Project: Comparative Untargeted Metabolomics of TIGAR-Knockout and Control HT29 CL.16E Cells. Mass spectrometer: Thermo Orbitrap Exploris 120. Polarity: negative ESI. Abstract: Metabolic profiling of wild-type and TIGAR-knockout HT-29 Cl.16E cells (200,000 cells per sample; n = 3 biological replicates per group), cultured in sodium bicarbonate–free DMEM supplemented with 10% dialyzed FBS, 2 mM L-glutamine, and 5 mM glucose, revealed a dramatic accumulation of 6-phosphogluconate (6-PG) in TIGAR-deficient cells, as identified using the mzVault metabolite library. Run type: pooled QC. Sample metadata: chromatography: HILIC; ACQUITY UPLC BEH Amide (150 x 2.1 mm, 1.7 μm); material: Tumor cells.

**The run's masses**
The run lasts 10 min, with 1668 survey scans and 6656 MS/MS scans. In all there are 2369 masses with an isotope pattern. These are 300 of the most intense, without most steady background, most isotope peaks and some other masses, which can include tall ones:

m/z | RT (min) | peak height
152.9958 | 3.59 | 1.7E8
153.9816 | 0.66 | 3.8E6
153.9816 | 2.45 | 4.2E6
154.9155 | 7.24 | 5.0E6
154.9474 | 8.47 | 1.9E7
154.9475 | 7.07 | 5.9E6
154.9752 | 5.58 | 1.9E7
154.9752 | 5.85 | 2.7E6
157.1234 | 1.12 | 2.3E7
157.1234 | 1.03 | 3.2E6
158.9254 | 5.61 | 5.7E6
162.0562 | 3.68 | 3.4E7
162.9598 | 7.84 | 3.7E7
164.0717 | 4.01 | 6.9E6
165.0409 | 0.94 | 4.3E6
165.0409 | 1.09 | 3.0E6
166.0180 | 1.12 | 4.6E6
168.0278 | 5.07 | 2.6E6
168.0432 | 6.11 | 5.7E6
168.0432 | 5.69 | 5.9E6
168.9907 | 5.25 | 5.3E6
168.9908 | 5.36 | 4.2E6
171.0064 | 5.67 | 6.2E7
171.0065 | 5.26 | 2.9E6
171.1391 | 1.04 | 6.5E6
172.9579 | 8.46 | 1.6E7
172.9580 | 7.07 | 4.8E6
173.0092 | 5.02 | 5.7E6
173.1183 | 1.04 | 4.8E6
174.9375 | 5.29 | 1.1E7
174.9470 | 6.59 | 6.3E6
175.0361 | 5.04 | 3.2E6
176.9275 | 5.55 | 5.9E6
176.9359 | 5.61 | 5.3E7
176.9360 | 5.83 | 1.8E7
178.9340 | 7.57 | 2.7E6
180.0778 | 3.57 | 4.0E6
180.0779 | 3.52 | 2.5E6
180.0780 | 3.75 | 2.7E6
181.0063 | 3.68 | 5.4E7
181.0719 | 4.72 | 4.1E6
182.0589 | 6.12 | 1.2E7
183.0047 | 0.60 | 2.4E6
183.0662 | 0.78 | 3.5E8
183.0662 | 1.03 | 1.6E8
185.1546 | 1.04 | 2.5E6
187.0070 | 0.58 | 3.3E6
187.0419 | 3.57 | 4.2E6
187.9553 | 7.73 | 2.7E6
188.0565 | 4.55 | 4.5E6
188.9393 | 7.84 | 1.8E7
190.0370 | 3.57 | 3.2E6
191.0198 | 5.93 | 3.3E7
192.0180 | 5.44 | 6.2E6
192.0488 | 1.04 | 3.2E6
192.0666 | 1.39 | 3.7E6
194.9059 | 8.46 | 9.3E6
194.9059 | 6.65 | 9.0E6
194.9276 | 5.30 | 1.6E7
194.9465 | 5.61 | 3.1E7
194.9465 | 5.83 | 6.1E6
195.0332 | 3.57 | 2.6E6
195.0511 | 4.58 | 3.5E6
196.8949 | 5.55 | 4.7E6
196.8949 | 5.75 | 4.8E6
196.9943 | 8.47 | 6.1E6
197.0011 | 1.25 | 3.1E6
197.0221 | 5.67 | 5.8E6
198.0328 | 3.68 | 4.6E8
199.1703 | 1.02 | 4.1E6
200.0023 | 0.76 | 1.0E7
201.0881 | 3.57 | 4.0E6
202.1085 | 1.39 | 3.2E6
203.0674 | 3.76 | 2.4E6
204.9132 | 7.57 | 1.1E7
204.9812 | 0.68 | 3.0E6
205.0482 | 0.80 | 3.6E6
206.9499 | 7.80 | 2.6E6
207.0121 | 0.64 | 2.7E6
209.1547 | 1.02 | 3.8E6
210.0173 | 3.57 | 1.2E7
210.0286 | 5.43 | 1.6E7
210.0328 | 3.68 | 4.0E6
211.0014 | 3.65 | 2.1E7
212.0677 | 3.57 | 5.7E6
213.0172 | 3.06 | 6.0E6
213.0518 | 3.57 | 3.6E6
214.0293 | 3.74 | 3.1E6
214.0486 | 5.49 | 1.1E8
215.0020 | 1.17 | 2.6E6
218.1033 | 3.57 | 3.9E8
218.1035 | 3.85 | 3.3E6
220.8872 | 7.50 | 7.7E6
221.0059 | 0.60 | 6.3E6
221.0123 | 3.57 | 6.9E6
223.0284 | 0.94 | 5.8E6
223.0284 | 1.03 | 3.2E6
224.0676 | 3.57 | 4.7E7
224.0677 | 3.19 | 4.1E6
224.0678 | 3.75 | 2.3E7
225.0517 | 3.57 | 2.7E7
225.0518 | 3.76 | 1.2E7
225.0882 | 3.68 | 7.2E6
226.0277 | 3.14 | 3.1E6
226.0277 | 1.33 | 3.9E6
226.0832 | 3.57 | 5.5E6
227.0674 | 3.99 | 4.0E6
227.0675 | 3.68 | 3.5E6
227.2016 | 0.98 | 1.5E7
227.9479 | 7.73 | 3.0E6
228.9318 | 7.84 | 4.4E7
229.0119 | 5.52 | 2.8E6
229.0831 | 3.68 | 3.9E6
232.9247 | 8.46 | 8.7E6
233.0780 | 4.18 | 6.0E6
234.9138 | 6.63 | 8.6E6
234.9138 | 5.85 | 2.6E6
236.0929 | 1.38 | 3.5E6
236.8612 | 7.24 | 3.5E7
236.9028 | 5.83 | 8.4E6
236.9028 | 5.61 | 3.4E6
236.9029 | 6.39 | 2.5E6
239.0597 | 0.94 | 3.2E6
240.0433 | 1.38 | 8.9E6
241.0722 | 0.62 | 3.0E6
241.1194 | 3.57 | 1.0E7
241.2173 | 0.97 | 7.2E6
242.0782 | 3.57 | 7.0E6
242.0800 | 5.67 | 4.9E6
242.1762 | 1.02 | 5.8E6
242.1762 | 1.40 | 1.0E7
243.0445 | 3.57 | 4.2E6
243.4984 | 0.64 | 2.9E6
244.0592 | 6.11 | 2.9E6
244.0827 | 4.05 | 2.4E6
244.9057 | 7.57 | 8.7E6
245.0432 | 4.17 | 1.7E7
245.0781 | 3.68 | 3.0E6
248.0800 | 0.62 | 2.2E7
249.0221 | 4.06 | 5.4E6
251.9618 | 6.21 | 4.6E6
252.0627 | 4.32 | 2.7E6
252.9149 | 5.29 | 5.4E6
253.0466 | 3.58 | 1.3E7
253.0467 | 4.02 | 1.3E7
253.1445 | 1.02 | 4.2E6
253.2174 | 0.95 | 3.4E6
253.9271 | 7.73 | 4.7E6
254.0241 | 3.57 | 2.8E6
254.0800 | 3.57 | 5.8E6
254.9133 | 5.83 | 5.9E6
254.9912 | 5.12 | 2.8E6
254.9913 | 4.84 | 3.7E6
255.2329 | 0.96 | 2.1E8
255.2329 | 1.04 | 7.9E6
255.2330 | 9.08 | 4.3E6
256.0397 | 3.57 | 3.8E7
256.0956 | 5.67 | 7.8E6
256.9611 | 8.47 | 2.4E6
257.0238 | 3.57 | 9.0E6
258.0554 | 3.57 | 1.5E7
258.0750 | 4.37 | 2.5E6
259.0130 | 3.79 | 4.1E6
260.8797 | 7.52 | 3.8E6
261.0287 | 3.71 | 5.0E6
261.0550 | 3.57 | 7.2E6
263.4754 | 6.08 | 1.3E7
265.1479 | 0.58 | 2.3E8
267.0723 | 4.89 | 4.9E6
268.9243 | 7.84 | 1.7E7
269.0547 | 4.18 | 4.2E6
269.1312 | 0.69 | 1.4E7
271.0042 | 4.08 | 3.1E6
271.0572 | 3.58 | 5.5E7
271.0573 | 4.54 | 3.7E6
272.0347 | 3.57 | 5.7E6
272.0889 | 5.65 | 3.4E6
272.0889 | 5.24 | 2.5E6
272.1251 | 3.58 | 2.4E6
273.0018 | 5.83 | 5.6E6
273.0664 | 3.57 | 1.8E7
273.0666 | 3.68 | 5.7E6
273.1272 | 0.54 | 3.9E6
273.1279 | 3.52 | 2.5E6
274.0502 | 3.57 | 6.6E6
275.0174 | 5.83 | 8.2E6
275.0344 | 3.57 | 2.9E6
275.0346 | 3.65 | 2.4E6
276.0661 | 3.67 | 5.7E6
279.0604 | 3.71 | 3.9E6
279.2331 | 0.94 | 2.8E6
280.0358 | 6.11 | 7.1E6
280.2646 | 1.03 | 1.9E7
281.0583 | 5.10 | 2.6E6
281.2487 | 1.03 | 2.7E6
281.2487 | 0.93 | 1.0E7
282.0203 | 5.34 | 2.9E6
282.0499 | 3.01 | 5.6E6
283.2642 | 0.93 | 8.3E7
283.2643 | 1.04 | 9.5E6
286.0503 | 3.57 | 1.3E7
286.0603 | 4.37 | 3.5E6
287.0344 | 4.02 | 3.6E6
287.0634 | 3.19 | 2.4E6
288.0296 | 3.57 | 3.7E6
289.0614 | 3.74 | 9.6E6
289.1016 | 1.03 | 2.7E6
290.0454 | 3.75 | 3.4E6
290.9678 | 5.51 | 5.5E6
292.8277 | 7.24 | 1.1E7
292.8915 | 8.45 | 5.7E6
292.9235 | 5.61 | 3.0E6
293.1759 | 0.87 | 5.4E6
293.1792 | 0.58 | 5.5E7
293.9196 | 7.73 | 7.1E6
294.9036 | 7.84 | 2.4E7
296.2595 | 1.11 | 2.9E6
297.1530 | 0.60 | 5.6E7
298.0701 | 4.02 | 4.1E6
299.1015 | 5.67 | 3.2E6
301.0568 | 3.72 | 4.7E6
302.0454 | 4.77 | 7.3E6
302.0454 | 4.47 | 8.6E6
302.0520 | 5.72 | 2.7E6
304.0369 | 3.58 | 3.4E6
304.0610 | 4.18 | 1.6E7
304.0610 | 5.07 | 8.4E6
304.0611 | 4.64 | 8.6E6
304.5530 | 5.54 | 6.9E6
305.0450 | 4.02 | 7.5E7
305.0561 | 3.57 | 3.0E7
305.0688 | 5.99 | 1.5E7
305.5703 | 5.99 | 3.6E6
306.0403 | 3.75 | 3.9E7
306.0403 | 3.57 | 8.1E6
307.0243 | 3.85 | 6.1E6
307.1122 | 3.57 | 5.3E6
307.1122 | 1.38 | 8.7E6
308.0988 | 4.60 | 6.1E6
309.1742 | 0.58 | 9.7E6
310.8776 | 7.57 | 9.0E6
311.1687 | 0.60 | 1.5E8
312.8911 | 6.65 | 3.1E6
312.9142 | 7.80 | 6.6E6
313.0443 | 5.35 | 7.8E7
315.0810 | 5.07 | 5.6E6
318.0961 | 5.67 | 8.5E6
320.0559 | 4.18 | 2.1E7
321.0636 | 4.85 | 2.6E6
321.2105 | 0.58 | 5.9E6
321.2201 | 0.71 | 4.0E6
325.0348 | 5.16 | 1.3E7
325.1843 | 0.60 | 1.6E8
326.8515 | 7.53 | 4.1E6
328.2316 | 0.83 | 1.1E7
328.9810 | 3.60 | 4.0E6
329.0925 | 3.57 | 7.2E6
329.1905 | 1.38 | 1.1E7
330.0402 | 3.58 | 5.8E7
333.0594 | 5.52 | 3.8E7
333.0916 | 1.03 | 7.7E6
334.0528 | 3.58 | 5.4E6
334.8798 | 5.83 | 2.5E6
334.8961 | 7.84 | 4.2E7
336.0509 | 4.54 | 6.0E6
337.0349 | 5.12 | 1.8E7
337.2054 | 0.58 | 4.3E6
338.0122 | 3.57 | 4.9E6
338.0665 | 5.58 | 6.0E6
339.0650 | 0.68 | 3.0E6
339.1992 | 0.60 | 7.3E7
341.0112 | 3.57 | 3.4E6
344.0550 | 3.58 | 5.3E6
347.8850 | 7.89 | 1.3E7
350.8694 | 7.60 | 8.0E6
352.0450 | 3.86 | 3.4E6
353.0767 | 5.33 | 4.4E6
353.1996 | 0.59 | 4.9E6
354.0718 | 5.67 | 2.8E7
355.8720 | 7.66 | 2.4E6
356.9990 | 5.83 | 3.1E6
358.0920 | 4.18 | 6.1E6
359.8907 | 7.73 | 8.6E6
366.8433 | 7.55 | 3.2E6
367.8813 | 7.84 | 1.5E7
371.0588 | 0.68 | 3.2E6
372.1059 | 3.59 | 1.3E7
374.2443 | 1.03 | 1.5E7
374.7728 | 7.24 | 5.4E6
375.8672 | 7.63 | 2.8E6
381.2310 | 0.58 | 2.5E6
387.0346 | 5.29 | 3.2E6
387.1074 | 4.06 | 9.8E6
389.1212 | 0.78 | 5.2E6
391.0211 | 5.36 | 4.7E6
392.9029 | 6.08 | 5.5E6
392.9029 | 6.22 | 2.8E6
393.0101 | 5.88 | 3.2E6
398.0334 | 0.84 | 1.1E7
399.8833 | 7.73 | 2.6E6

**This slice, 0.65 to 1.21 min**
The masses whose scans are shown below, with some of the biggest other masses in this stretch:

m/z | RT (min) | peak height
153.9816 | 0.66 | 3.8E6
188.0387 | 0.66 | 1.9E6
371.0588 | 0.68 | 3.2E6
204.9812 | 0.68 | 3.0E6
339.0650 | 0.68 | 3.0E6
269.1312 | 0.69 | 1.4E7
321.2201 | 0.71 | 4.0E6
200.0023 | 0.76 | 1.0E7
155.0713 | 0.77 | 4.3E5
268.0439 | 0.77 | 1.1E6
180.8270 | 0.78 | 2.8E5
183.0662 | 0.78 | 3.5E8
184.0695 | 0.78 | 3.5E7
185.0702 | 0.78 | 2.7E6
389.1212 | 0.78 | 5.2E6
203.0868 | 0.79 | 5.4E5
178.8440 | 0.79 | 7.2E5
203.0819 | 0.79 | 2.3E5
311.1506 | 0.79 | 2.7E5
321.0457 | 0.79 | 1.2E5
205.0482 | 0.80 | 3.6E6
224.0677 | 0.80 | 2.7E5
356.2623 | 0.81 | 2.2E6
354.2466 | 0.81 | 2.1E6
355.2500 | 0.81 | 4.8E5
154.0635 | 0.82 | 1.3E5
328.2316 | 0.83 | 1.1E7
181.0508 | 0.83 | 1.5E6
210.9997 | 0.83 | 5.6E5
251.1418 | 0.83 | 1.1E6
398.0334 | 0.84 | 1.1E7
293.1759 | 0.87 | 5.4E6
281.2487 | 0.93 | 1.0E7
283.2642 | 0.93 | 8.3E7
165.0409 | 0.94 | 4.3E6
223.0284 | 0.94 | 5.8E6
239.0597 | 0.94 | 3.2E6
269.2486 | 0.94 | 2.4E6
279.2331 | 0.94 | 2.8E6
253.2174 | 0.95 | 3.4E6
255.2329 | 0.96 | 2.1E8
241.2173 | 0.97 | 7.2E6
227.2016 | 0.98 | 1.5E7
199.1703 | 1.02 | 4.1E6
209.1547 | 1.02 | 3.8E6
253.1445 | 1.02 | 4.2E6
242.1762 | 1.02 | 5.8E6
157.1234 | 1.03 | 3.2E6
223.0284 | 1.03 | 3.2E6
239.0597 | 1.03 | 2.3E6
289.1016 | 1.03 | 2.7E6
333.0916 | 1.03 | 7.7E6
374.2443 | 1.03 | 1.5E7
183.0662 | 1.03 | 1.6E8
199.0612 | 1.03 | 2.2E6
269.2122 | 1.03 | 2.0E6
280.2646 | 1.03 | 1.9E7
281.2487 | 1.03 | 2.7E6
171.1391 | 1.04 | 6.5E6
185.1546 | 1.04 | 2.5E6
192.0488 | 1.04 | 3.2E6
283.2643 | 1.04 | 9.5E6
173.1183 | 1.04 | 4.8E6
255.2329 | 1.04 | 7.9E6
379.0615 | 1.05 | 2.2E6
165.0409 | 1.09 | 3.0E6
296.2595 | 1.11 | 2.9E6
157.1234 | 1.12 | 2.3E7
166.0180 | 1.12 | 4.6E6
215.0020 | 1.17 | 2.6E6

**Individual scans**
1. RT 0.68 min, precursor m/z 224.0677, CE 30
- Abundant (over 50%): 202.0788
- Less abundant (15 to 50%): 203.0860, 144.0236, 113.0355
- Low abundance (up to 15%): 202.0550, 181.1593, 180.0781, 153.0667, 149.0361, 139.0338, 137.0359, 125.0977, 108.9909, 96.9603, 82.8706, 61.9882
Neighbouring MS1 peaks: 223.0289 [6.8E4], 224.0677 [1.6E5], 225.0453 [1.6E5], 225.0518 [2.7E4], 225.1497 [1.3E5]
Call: Ion formula probably C9H10N3O4-. Another ion of the same compound would help confirm this. Some main peaks are unassigned, so the spectrum may be mixed.

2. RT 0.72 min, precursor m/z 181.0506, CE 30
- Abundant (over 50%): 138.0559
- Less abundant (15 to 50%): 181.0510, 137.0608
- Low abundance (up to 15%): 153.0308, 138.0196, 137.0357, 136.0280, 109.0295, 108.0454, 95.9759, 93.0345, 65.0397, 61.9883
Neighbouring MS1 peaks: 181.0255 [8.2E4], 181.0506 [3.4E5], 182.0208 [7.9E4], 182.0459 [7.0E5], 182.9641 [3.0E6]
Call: Likely formula C9H10O4 ([M-H]-, ion C9H9O4-). Some main peaks are unassigned, so the spectrum may be mixed.

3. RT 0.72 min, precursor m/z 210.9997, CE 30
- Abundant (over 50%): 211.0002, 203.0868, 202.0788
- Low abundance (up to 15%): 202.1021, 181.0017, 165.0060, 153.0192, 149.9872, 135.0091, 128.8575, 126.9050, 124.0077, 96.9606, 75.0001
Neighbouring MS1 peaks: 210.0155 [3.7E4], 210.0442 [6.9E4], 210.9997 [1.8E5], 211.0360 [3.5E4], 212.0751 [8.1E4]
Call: Likely formula C7H4N2O6 ([M-H]-, ion C7H3N2O6-). Some main peaks are unassigned, so the spectrum may be mixed.

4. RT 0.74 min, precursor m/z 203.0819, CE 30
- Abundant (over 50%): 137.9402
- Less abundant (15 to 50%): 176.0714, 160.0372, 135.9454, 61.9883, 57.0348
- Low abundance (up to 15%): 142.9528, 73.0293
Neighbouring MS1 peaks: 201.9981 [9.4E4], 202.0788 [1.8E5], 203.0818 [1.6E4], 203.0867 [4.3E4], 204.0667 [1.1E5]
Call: Small ions: 73.0293 C3H5O2-, 57.0348 C3H5O-. The spectrum may be mixed.

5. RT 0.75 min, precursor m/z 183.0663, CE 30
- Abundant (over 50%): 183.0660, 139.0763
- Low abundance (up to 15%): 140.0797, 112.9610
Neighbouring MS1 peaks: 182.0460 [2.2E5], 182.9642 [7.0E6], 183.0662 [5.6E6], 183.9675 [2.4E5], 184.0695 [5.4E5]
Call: Likely formula C9H12O4 ([M-H]-, ion C9H11O4-). Confidence 0.99.
Peak formulas, by exact mass: 139.0763 = C8H11O2- loss of CO2; 183.0660 = C9H11O4- precursor

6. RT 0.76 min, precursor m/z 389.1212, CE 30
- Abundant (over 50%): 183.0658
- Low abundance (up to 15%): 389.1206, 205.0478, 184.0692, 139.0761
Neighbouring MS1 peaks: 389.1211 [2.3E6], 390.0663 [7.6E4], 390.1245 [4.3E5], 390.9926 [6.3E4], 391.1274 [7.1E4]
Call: Elutes with scan 5, and together they fit one molecule, C9H12O4, as [M-H]- there and [2M+Na-2H]- here. Going by this scan only: Unknown.

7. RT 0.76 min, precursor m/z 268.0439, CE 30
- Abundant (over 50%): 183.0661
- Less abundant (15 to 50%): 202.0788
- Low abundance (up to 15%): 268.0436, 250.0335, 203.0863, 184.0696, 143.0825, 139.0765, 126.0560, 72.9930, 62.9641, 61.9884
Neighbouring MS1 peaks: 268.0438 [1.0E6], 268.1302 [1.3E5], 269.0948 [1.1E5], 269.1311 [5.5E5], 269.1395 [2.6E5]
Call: Small ions: 72.9930 C2HO3-.

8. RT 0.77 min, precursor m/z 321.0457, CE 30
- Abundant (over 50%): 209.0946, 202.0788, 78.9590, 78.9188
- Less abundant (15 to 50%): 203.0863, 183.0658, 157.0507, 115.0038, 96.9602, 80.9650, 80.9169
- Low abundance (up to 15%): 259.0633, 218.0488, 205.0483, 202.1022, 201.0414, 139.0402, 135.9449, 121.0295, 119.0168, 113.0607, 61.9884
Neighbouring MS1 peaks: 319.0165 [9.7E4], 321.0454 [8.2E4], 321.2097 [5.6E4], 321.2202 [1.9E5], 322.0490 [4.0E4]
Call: Small ions: 157.0507 C7H9O4-, 115.0038 C4H3O4-, 113.0607 C6H9O2-. The spectrum may be mixed.

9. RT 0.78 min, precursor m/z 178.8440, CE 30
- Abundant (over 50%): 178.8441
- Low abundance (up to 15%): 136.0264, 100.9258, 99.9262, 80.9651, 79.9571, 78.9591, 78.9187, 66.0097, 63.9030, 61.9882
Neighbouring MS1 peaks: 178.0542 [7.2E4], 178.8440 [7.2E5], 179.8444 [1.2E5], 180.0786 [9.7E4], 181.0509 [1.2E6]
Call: Reads as inorganic or metal-containing ion. Confidence 0.65.

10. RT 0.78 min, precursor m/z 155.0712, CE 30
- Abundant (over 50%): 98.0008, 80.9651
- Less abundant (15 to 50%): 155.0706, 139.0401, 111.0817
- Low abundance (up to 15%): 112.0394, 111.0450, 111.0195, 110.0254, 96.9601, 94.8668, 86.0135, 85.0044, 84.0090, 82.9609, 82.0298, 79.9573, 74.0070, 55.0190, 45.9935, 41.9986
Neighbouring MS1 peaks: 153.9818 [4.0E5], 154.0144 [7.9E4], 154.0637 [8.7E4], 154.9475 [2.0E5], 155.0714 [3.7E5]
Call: Ion formula probably C8H11O3-. Confidence 0.76.
Structure candidates for C8H12O3 [M-H]-, most likely first: 3-tert-butyloxolane-2,5-dione, CC(C)(C)C1CC(=O)OC1=O (11%); 2-tert-butyl-4-hydroxy-2H-furan-5-one, CC(C)(C)C1C=C(O)C(=O)O1 (3%); not listed (86%)
Peak formulas, by exact mass: 55.0190 = C3H3O- loss of C5H8O2; 98.0008 = C4H2O3-•; 111.0450 = C6H7O2- loss of C2H4O; 111.0817 = C7H11O- loss of CO2; 139.0401 = C7H7O3- loss of CH4; 155.0706 = C8H11O3- precursor

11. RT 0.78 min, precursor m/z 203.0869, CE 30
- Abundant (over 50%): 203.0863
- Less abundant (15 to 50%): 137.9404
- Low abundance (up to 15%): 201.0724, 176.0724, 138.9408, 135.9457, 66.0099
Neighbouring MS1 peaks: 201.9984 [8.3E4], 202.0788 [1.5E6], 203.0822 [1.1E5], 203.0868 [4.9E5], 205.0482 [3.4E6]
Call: Ion formula probably C16H11-. May be an in-source fragment.

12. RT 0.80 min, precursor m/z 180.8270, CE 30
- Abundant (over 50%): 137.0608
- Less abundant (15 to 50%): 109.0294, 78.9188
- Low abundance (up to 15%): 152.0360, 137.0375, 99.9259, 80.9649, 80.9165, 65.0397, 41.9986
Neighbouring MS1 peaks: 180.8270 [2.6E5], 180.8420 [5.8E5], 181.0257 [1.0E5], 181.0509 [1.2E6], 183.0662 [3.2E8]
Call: Not annotated. The spectrum may be mixed.

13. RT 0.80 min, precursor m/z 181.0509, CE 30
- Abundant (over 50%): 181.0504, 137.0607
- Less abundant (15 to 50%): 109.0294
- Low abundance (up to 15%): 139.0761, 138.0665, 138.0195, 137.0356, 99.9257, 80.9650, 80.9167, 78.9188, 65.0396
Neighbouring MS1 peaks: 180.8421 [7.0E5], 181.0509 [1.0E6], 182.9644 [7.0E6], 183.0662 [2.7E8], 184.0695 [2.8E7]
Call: Likely formula C9H10O4 ([M-H]-, ion C9H9O4-). Confidence 0.95.
Peak formulas, by exact mass: 65.0396 = C5H5- loss of C4H4O4; 109.0294 = C6H5O2- loss of C3H4O2; 137.0607 = C8H9O2- loss of CO2; 181.0504 = C9H9O4- precursor

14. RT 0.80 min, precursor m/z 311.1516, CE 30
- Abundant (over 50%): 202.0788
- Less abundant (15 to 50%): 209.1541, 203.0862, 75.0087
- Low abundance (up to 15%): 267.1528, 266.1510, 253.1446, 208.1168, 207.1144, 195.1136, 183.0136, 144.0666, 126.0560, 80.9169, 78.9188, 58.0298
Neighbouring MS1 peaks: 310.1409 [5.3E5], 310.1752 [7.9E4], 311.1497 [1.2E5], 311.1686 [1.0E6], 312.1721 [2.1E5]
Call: Small ions: 126.0560 C6H8NO2-, 75.0087 C2H3O3-. The spectrum may be mixed.

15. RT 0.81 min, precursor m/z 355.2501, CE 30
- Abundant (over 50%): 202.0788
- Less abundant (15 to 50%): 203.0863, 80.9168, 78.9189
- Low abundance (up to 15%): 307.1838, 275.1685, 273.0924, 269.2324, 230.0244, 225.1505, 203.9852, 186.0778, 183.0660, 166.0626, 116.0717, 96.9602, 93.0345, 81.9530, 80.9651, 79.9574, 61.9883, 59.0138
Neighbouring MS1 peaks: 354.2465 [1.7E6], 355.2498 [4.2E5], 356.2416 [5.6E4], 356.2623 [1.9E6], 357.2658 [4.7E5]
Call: Small ions: 116.0717 C5H10NO2-, 93.0345 C6H5O-, 59.0138 C2H3O2-.

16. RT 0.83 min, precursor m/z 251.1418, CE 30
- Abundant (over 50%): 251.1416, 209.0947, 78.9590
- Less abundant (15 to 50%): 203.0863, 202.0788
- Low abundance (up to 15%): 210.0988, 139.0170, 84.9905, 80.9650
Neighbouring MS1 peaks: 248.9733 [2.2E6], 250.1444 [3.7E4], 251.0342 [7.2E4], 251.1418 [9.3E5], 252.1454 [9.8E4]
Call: Likely formula C11H25O4P ([M-H]-, ion C11H24O4P-). Confidence 0.95. Likely class: Organic phosphoric acids and derivatives.
Structure candidates for C11H25O4P [M-H]-, most likely first: octyl propan-2-yl hydrogen phosphate, CCCCCCCCOP(=O)(O)OC(C)C (17%); CCCCC(CC)COP(=O)(O)OC(C)C (in silico) (6%); not listed (77%)
Peak formulas, by exact mass: 78.9590 = O3P- loss of C11H24O; 139.0170 = C3H8O4P- loss of C8H16; 209.0947 = C8H18O4P- loss of C3H6; 251.1416 = C11H24O4P- precursor

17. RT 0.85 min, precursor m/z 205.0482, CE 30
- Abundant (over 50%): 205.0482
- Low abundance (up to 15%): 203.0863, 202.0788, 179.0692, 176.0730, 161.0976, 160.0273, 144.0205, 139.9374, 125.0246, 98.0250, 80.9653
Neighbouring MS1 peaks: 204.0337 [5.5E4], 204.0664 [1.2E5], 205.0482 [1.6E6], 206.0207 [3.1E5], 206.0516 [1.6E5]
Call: Elutes with scan 5, and together they fit one molecule, C9H12O4, as [M-H]- there and [M+Na-2H]- here. That would make the ion C9H10NaO4-.

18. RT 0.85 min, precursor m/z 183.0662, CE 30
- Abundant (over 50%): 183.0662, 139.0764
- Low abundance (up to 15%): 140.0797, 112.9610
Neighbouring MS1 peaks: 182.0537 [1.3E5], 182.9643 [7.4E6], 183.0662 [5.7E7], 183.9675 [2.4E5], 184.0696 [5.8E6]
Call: Likely formula C9H12O4 ([M-H]-, ion C9H11O4-). Confidence 0.99.
Peak formulas, by exact mass: 139.0764 = C8H11O2- loss of CO2; 183.0662 = C9H11O4- precursor

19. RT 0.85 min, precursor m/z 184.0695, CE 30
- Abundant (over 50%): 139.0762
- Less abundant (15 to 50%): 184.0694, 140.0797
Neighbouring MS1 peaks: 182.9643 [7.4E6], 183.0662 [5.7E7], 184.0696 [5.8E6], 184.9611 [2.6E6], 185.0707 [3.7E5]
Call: Likely formula C9H12O4 ([M-H]-, ion C9H11O4-). The selected precursor is its M+1 isotope peak. Confidence 0.92.

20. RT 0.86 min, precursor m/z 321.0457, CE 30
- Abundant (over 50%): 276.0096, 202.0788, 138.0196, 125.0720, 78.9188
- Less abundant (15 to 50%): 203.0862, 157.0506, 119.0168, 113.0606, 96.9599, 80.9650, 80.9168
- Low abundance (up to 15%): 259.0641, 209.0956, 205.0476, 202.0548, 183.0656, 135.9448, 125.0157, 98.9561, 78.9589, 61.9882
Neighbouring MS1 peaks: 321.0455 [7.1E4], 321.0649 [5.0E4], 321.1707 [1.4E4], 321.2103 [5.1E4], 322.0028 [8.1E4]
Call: Small ions: 157.0506 C7H9O4-, 113.0606 C6H9O2-. The spectrum may be mixed.

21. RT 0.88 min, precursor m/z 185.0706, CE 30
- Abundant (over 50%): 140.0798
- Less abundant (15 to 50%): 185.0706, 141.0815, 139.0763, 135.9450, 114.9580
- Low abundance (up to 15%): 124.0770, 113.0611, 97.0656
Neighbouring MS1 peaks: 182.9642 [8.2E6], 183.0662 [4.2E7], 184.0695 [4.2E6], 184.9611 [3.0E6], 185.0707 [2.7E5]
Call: Small ions: 139.0763 C8H11O2-. The spectrum may be mixed.

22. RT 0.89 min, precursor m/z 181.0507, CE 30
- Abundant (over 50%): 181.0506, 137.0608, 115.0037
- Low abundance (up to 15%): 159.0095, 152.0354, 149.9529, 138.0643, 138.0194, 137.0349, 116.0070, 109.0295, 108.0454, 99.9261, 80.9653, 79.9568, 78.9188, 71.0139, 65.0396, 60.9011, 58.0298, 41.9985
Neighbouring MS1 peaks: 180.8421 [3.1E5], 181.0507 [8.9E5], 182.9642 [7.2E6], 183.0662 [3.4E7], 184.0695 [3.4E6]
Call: Composition C9H9O4-; not identified further. Confidence 1.00. Likely class: Carboxylic acids and derivatives.
Peak formulas, by exact mass: 65.0396 = C5H5- loss of C4H4O4; 71.0139 = C3H3O2- loss of C6H6O2; 109.0295 = C6H5O2- loss of C3H4O2; 115.0037 = C4H3O4- loss of C5H6; 137.0608 = C8H9O2- loss of CO2; 181.0506 = C9H9O4- precursor

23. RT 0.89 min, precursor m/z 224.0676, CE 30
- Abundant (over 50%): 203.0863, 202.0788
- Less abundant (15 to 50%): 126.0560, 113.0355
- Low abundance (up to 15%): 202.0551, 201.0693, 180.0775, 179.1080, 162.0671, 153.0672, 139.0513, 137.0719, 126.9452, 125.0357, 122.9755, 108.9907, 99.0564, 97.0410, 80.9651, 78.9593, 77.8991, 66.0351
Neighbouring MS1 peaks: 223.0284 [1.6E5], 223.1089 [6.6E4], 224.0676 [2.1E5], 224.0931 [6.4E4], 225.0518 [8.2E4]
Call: Ion formula probably C9H10N3O4-. Some main peaks are unassigned, so the spectrum may be mixed.

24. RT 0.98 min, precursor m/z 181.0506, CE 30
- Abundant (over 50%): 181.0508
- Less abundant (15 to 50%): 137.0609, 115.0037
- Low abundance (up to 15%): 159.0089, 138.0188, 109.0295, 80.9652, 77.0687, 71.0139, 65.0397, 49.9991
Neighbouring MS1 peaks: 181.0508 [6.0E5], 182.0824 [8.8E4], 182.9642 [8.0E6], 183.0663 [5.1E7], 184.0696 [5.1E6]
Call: Composition C9H9O4-; not identified further. Confidence 1.00. Likely class: Carboxylic acids and derivatives.
Peak formulas, by exact mass: 65.0397 = C5H5- loss of C4H4O4; 71.0139 = C3H3O2- loss of C6H6O2; 109.0295 = C6H5O2- loss of C3H4O2; 115.0037 = C4H3O4- loss of C5H6; 137.0609 = C8H9O2- loss of CO2; 181.0508 = C9H9O4- precursor

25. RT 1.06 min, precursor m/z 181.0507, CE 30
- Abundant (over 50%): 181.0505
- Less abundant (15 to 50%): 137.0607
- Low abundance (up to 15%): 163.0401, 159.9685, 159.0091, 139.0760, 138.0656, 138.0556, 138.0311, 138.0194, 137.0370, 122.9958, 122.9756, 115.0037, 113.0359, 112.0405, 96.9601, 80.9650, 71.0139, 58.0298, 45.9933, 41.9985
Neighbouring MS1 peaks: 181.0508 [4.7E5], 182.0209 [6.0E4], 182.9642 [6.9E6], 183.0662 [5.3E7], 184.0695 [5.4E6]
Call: Composition C9H9O4-; not identified further. Another ion of the same compound would help confirm this. Confidence 0.97.
Peak formulas, by exact mass: 71.0139 = C3H3O2- loss of C6H6O2; 115.0037 = C4H3O4- loss of C5H6; 137.0607 = C8H9O2- loss of CO2; 181.0505 = C9H9O4- precursor

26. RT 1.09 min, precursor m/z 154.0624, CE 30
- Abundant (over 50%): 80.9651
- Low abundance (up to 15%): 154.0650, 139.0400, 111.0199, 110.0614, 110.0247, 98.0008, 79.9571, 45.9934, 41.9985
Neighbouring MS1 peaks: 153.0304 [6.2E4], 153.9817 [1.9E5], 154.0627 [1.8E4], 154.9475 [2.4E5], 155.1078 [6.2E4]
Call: Ion formula probably C6H8N3O2-. This spectrum alone may not be enough to confirm it. Some main peaks are unassigned, so the spectrum may be mixed. The spectrum may be mixed.

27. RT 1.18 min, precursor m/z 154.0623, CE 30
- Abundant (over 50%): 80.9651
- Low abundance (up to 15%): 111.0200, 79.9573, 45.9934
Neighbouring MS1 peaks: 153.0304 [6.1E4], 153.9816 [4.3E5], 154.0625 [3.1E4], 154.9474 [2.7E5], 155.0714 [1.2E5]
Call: Ion formula probably C6H8N3O2-. This scan alone may not settle the call. Some main peaks are unassigned, so the spectrum may be mixed. The spectrum may be mixed.

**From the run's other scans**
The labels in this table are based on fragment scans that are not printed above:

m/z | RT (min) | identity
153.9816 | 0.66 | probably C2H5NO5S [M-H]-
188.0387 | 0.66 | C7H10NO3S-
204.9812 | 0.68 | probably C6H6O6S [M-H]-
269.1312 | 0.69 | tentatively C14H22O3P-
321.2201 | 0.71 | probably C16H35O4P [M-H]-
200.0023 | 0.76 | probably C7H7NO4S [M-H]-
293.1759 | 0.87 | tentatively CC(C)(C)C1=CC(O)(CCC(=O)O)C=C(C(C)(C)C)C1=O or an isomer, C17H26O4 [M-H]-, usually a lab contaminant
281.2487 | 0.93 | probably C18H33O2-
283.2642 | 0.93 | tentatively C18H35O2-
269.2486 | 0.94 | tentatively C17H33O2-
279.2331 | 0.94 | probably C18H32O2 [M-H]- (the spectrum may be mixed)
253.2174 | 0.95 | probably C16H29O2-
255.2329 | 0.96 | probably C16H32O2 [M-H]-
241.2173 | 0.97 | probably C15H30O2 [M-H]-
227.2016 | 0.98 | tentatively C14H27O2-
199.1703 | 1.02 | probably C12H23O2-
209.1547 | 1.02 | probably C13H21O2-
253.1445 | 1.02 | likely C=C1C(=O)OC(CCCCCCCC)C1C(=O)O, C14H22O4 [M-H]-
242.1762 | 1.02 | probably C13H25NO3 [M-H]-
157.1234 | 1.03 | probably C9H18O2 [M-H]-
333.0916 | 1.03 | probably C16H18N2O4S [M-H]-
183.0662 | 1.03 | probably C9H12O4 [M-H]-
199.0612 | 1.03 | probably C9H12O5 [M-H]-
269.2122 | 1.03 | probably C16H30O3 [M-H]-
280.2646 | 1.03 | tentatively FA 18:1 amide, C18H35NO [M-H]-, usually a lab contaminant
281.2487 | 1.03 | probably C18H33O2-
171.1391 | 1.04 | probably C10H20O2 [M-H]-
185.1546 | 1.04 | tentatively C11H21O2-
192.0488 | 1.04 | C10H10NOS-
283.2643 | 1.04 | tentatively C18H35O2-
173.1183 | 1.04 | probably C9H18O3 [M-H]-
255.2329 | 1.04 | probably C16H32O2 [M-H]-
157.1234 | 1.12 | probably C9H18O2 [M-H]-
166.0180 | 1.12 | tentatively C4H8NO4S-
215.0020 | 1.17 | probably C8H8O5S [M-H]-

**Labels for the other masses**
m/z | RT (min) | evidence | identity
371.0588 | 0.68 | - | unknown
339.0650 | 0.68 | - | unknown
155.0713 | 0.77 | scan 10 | tentatively C8H11O3-
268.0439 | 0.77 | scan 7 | unknown
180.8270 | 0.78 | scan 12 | unknown
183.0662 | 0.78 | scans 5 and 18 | probably C9H12O4 [M-H]-
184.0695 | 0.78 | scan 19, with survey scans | probably an isotope peak of 183.0662
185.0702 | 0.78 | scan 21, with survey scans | probably an isotope peak of 183.0662
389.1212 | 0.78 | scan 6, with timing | probably [2M+Na-2H]- of the molecule that gives 183.0662 (C9H12O4)
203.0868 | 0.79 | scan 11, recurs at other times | tentatively C16H11- (perhaps background, or a peak's tail)
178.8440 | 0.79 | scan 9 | probably an inorganic or metal-containing ion
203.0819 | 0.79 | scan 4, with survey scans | probably an isotope peak of 202.0788
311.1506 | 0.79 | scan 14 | unknown
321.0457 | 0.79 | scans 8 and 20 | unknown
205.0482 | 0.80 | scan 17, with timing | probably [M+Na-2H]- of the molecule that gives 183.0662 (C9H12O4)
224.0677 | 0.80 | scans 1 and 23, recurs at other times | tentatively C9H10N3O4- (the spectrum may be mixed) (perhaps background, or a peak's tail)
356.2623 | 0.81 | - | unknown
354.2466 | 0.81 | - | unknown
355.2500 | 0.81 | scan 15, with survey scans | probably an isotope peak of 354.2466
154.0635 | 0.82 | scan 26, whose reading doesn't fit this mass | unknown
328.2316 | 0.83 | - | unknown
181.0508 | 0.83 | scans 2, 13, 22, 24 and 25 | probably C9H10O4 [M-H]- (the spectrum may be mixed)
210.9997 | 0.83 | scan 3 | probably C7H4N2O6 [M-H]- (the spectrum may be mixed)
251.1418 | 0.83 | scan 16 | probably C11H25O4P [M-H]-
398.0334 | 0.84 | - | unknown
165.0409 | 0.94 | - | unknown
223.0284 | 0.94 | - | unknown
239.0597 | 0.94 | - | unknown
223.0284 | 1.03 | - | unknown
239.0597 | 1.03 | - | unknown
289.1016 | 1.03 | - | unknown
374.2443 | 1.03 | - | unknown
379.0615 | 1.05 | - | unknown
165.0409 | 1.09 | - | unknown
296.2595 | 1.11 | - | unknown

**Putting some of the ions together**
- At 0.78 min, 3 masses probably come from one molecule, C9H12O4: 183.0662 [M-H]-, 205.0482 [M+Na-2H]- and 389.1212 [2M+Na-2H]-.